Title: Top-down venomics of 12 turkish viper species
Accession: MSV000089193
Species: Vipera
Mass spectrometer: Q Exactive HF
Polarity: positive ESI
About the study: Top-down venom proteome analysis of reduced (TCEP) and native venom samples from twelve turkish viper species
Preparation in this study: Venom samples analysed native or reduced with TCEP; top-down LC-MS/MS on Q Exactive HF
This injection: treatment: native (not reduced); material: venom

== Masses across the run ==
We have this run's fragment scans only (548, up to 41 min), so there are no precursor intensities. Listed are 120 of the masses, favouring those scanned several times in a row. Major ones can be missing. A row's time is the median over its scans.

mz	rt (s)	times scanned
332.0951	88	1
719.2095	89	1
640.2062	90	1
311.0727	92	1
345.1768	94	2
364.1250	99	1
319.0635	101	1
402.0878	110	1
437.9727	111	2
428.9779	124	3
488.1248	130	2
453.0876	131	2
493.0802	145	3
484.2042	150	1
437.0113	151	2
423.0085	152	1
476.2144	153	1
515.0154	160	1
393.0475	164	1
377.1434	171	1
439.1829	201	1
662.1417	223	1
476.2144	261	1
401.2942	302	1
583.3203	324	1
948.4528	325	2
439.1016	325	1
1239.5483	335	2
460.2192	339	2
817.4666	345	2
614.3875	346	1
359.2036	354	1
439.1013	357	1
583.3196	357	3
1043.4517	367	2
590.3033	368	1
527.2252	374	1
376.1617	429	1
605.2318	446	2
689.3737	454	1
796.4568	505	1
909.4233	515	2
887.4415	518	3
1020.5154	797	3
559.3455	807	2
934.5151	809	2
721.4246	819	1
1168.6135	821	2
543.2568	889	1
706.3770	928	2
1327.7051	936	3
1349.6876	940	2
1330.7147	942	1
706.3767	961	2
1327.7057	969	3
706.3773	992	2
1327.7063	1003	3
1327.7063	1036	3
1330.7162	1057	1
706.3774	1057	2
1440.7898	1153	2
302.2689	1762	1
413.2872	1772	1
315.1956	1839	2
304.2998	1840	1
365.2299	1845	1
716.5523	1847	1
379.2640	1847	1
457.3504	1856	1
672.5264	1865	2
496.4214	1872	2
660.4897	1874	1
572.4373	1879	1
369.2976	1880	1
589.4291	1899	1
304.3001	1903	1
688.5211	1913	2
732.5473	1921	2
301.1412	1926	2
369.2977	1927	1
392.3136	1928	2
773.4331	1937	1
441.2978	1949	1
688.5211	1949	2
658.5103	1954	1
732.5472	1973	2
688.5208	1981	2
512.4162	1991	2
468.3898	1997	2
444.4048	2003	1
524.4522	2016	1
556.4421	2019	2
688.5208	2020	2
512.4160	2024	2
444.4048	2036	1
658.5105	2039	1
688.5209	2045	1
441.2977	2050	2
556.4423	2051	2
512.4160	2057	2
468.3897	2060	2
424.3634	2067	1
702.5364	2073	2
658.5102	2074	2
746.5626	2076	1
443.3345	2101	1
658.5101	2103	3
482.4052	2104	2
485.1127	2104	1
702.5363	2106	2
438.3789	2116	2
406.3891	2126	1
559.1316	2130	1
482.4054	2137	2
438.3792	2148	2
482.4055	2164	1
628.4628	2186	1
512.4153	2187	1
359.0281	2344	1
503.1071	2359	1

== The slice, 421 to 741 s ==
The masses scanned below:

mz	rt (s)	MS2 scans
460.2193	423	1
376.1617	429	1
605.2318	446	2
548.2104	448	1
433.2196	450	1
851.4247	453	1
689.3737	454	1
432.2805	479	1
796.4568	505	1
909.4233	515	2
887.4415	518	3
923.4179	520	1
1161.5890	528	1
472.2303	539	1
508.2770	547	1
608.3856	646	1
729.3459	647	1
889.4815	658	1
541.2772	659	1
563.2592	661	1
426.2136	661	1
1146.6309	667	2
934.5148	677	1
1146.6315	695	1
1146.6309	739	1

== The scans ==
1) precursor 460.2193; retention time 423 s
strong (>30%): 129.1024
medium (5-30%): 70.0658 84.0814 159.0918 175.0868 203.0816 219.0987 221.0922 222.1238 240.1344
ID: Ion formula C22H30N5O6+; adduct and structure open. Class: Carboxylic acids and derivatives.
Peak formulas, by exact mass: 240.1344 = C11H18N3O3+; 222.1238 = C11H16N3O2+; 221.0922 = C11H13N2O3+; 219.0987 = C8H15N2O5+; 203.0816 = C11H11N2O2+; 175.0868 = C10H11N2O+; 159.0918 = C10H11N2+; 129.1024 = C6H13N2O+; 84.0814 = C5H10N+; 70.0658 = C4H8N+

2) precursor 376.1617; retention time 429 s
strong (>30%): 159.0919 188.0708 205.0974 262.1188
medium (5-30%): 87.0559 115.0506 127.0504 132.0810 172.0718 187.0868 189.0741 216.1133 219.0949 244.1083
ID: C17H22N5O5+; most likely C17H21N5O5 as [M+H]+. No structure assigned.
Candidates for C17H21N5O5 [M+H]+, with the chance of each: NCC(=O)NCC(=O)NCC(=O)NC(Cc1c[nH]c2ccccc12)C(=O)O (in silico): 0.16; none of these: 0.84
Peak formulas, by exact mass: 262.1188 = C13H16N3O3+; 244.1083 = C13H14N3O2+; 216.1133 = C12H14N3O+; 205.0974 = C11H13N2O2+; 188.0708 = C11H10NO2+; 187.0868 = C11H11N2O+; 172.0718 = C6H10N3O3+; 159.0919 = C10H11N2+; 132.0810 = C9H10N+; 127.0504 = C5H7N2O2+; 115.0506 = C4H7N2O2+; 87.0559 = C3H7N2O+

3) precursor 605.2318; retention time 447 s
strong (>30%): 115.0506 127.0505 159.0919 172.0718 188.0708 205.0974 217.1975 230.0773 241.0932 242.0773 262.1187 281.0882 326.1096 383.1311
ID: Small ions: 172.0718 C6H10N3O3+, 159.0919 C10H11N2+, 127.0505 C5H7N2O2+, 115.0506 C4H7N2O2+. Possible markers: 159.0919 (tryptophan immonium).

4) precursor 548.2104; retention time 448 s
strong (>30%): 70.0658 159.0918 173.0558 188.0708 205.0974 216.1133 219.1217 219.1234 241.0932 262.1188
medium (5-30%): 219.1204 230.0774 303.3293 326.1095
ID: Small ions: 173.0558 C6H9N2O4+, 159.0918 C10H11N2+, 70.0658 C4H8N+. Possible markers: 159.0918 (tryptophan immonium), 70.0658 (proline immonium).

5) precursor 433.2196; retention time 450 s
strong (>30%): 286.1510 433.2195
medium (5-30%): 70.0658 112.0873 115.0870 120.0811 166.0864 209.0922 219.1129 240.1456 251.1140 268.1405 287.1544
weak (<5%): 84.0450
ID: C20H29N6O5+; most likely C20H28N6O5 as [M+H]+. No structure assigned.
Candidates, with the chance of each: N=C(N)NCCCC(NC(=O)C1CCC(=O)N1)C(=O)NC(Cc1ccccc1)C(=O)O as [M+H]+ (in silico): 0.14; Glu-Arg-Phe, NC(N)=NCCCC(NC(=O)C(N)CCC(=O)O)C(=O)NC(Cc1ccccc1)C(=O)O as [M+H-H2O]+: 0.04; none of these: 0.82
Peak formulas, by exact mass: 433.2195 = C20H29N6O5+ (precursor); 286.1510 = C11H20N5O4+; 268.1405 = C11H18N5O3+; 251.1140 = C11H15N4O3+; 240.1456 = C10H18N5O2+; 219.1129 = C12H15N2O2+; 209.0922 = C10H13N2O3+; 166.0864 = C9H12NO2+; 120.0811 = C8H10N+; 115.0870 = C5H11N2O+; 112.0873 = C5H10N3+; 84.0450 = C4H6NO+; 70.0658 = C4H8N+

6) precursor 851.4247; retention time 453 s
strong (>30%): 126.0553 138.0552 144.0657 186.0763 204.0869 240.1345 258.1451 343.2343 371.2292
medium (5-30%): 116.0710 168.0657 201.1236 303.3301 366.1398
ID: Small ions: 144.0657 C6H10NO3+, 138.0552 C7H8NO2+, 126.0553 C6H8NO2+, 116.0710 C5H10NO2+.

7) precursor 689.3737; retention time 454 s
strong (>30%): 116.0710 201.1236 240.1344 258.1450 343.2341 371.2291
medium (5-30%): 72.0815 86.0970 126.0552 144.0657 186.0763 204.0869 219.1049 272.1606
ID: Small ions: 144.0657 C6H10NO3+, 126.0552 C6H8NO2+, 116.0710 C5H10NO2+, 86.0970 C5H12N+, 72.0815 C4H10N+. Possible markers: 86.0970 (leucine or isoleucine immonium).

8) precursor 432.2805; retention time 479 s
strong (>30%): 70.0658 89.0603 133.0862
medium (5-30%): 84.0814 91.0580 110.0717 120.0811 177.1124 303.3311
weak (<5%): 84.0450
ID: Ion formula C18H42NO10+; adduct and structure open.
Peak formulas, by exact mass: 177.1124 = C8H17O4+; 133.0862 = C6H13O3+; 89.0603 = C4H9O2+

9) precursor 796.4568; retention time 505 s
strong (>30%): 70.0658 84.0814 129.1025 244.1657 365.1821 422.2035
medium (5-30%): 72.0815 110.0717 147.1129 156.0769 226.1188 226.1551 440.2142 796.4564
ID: Small ions: 156.0769 C6H10N3O2+, 147.1129 C6H15N2O2+, 129.1025 C6H13N2O+, 110.0717 C5H8N3+, 84.0814 C5H10N+, 72.0815 C4H10N+, 70.0658 C4H8N+. Possible markers: 110.0717 (histidine immonium), 84.0814 (lysine or pipecolate immonium), 70.0658 (proline immonium).

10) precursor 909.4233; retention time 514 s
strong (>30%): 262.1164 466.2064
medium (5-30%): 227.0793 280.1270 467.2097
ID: Ion formula C44H58N10NaO10+; adduct and structure open.

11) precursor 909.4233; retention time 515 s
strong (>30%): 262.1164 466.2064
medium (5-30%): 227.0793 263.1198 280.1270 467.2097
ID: Ion formula C44H58N10NaO10+; adduct and structure open.

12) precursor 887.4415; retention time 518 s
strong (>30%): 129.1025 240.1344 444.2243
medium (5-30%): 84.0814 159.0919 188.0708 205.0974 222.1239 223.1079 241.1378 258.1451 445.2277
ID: Ion formula C44H59N10O10+; adduct and structure open.
Peak formulas, by exact mass: 258.1451 = C11H20N3O4+; 240.1344 = C11H18N3O3+; 223.1079 = C11H15N2O3+; 222.1239 = C11H16N3O2+; 205.0974 = C11H13N2O2+; 188.0708 = C11H10NO2+; 159.0919 = C10H11N2+; 129.1025 = C6H13N2O+; 84.0814 = C5H10N+

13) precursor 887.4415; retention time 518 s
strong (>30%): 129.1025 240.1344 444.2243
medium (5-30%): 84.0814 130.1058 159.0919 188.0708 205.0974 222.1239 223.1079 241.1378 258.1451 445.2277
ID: Ion formula C44H59N10O10+; adduct and structure open. Class: Carboxylic acids and derivatives.
Peak formulas, by exact mass: 258.1451 = C11H20N3O4+; 240.1344 = C11H18N3O3+; 223.1079 = C11H15N2O3+; 222.1239 = C11H16N3O2+; 205.0974 = C11H13N2O2+; 188.0708 = C11H10NO2+; 159.0919 = C10H11N2+; 129.1025 = C6H13N2O+; 84.0814 = C5H10N+

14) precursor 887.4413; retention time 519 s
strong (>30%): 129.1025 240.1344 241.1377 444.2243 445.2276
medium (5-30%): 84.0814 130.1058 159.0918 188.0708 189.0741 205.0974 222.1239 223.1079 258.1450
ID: Ion formula C44H59N10O10+; adduct and structure open.
Peak formulas, by exact mass: 258.1450 = C11H20N3O4+; 240.1344 = C11H18N3O3+; 223.1079 = C11H15N2O3+; 222.1239 = C11H16N3O2+; 205.0974 = C11H13N2O2+; 188.0708 = C11H10NO2+; 159.0918 = C10H11N2+; 129.1025 = C6H13N2O+; 84.0814 = C5H10N+

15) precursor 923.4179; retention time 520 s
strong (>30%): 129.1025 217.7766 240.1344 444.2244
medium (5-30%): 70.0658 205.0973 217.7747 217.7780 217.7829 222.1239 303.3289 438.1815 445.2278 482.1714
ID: Small ions: 129.1025 C6H13N2O+, 70.0658 C4H8N+. Possible markers: 70.0658 (proline immonium).

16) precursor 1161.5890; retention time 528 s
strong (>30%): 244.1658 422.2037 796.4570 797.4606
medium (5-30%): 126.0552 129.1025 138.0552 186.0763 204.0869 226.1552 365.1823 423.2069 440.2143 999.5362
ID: Small ions: 138.0552 C7H8NO2+, 129.1025 C6H13N2O+, 126.0552 C6H8NO2+.

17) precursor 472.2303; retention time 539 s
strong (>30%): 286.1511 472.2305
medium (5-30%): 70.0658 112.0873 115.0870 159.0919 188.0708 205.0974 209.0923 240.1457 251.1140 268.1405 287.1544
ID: C22H30N7O5+; most likely C22H29N7O5 as [M+H]+. No structure assigned.
Peak formulas, by exact mass: 472.2305 = C22H30N7O5+ (precursor); 286.1511 = C11H20N5O4+; 268.1405 = C11H18N5O3+; 251.1140 = C11H15N4O3+; 240.1457 = C10H18N5O2+; 209.0923 = C10H13N2O3+; 205.0974 = C11H13N2O2+; 188.0708 = C11H10NO2+; 159.0919 = C10H11N2+; 115.0870 = C5H11N2O+; 112.0873 = C5H10N3+; 70.0658 = C4H8N+

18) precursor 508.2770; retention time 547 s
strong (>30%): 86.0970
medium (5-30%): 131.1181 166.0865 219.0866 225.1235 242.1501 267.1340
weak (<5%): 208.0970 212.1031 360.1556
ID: C24H38N5O7+; most likely C24H37N5O7 as [M+H]+. No structure assigned.
Candidates for C24H37N5O7 [M+H]+, with the chance of each: CCC(C)C(N)C(=O)NC(CCC(N)=O)C(=O)NC(C(=O)NC(Cc1ccccc1)C(=O)O)C(C)O (in silico): 0.12; none of these: 0.88
Peak formulas, by exact mass: 360.1556 = C18H22N3O5+; 267.1340 = C13H19N2O4+; 242.1501 = C11H20N3O3+; 225.1235 = C11H17N2O3+; 219.0866 = C9H15O6+; 212.1031 = C9H14N3O3+; 208.0970 = C11H14NO3+; 166.0865 = C9H12NO2+; 131.1181 = C6H15N2O+; 86.0970 = C5H12N+

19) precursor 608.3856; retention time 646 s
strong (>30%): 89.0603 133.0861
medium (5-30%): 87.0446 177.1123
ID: Tentative: HO-PEG13-OH (C26H54O14, [M+NH4]+), OCCOCCOCCOCCOCCOCCOCCOCCOCCOCCOCCOCCOCCO, or a close isomer.
Peak formulas, by exact mass: 177.1123 = C8H17O4+; 133.0861 = C6H13O3+; 89.0603 = C4H9O2+; 87.0446 = C4H7O2+

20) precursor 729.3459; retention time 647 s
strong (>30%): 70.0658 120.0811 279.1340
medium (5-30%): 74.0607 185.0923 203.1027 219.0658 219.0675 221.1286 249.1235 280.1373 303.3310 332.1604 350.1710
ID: Small ions: 120.0811 C8H10N+, 74.0607 C3H8NO+, 70.0658 C4H8N+. Possible markers: 120.0811 (phenylalanine immonium), 70.0658 (proline immonium).

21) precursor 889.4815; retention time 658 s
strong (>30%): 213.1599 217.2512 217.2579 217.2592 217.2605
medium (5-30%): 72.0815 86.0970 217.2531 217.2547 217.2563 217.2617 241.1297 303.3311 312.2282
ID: Best ion formula, uncertain: C38H69N10O12S+. This scan alone may not settle the call. Much of the strong signal is not assigned to this ion.

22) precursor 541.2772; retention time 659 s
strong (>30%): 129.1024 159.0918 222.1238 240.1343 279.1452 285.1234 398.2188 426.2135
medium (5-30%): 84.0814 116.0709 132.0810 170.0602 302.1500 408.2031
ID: C27H37N6O6+; most likely C27H36N6O6 as [M+H]+. No structure assigned.
Peak formulas, by exact mass: 426.2135 = C22H28N5O4+; 408.2031 = C22H26N5O3+; 398.2188 = C21H28N5O3+; 279.1452 = C13H19N4O3+; 240.1343 = C11H18N3O3+; 222.1238 = C11H16N3O2+; 170.0602 = C11H8NO+; 159.0918 = C10H11N2+; 132.0810 = C9H10N+; 129.1024 = C6H13N2O+; 116.0709 = C5H10NO2+; 84.0814 = C5H10N+

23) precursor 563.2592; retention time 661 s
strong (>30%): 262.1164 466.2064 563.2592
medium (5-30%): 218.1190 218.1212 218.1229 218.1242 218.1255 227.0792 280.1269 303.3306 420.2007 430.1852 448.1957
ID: Elutes with scan 22, and together they fit one molecule, C27H36N6O6, as [M+H]+ there and [M+Na]+ here. So this ion is probably C27H36N6NaO6+.
Peak formulas, by exact mass: 563.2592 = C27H36N6NaO6+ (precursor); 466.2064 = C22H29N5NaO5+ (loss of C5H7NO); 448.1957 = C22H27N5NaO4+; 430.1852 = C22H25N5NaO3+; 420.2007 = C21H27N5NaO3+; 218.1255 = C7H16N5O3+; 218.1229 = C5H17N5NaO3+; 218.1190 = C13H16NO2+

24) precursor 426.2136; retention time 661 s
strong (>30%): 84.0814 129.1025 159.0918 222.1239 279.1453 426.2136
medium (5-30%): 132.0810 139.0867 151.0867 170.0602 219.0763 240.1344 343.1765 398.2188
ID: Ion formula C22H28N5O4+; adduct and structure open.
Peak formulas, by exact mass: 426.2136 = C22H28N5O4+ (precursor); 398.2188 = C21H28N5O3+ (loss of CO); 343.1765 = C18H23N4O3+ (loss of C4H5NO); 279.1453 = C13H19N4O3+; 240.1344 = C11H18N3O3+; 222.1239 = C11H16N3O2+; 170.0602 = C11H8NO+; 159.0918 = C10H11N2+; 151.0867 = C8H11N2O+; 139.0867 = C7H11N2O+; 132.0810 = C9H10N+; 129.1025 = C6H13N2O+; 84.0814 = C5H10N+

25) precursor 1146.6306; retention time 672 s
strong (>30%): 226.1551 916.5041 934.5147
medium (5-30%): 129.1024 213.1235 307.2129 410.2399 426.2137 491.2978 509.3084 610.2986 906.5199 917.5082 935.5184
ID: C56H84N13O13+; most likely C56H83N13O13 as [M+H]+. No structure assigned.
Peak formulas, by exact mass: 226.1551 = C11H20N3O2+; 213.1235 = C10H17N2O3+; 129.1024 = C6H13N2O+

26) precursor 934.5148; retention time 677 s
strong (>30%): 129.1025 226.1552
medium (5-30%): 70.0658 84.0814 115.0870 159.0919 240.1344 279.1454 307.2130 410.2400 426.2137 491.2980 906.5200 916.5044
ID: Small ions: 159.0919 C10H11N2+, 129.1025 C6H13N2O+, 115.0870 C5H11N2O+, 84.0814 C5H10N+, 70.0658 C4H8N+. Possible markers: 159.0919 (tryptophan immonium), 70.0658 (proline immonium).

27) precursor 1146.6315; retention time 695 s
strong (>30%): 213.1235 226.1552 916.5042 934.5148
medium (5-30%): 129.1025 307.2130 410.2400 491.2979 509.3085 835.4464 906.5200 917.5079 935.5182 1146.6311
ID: C56H84N13O13+; most likely C56H83N13O13 as [M+H]+. No structure assigned.
Peak formulas, by exact mass: 1146.6311 = C56H84N13O13+ (precursor); 226.1552 = C11H20N3O2+; 213.1235 = C10H17N2O3+; 129.1025 = C6H13N2O+

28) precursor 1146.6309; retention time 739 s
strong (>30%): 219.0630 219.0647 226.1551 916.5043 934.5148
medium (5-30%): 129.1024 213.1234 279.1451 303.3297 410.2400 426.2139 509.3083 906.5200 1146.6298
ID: C56H84N13O13+; most likely C56H83N13O13 as [M+H]+. No structure assigned.
Peak formulas, by exact mass: 1146.6298 = C56H84N13O13+ (precursor); 226.1551 = C11H20N3O2+; 219.0647 = C10H9N3O3+•; 219.0630 = C8H7N6O2+; 213.1234 = C10H17N2O3+; 129.1024 = C6H13N2O+

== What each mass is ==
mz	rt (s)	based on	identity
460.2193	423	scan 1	C22H30N5O6+
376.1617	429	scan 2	probably C17H21N5O5 [M+H]+
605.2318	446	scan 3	no label
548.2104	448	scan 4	no label
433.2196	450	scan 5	probably C20H28N6O5 [M+H]+
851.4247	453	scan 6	no label
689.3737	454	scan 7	no label
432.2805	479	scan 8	C18H42NO10+
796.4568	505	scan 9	no label
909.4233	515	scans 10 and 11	C44H58N10NaO10+
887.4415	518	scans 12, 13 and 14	C44H59N10O10+
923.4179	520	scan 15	no label
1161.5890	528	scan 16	no label
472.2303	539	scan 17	probably C22H29N7O5 [M+H]+
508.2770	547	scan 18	probably C24H37N5O7 [M+H]+
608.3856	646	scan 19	tentatively HO-PEG13-OH or an isomer, C26H54O14 [M+NH4]+, usually a lab contaminant
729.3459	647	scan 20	no label
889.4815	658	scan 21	tentatively C38H69N10O12S+ (the spectrum may be mixed)
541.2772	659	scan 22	probably C27H36N6O6 [M+H]+
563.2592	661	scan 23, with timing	probably [M+Na]+ of the molecule that gives 541.2772 (C27H36N6O6)
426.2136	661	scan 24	C22H28N5O4+
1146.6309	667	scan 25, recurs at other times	probably C56H83N13O13 [M+H]+ (perhaps background, or a peak's tail)
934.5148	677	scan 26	no label
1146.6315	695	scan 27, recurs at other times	probably C56H83N13O13 [M+H]+ (perhaps background, or a peak's tail)
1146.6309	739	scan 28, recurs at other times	probably C56H83N13O13 [M+H]+ (perhaps background, or a peak's tail)

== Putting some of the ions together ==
- At 659 s, 2 masses probably come from one molecule, C27H36N6O6: 541.2772 [M+H]+ and 563.2592 [M+Na]+.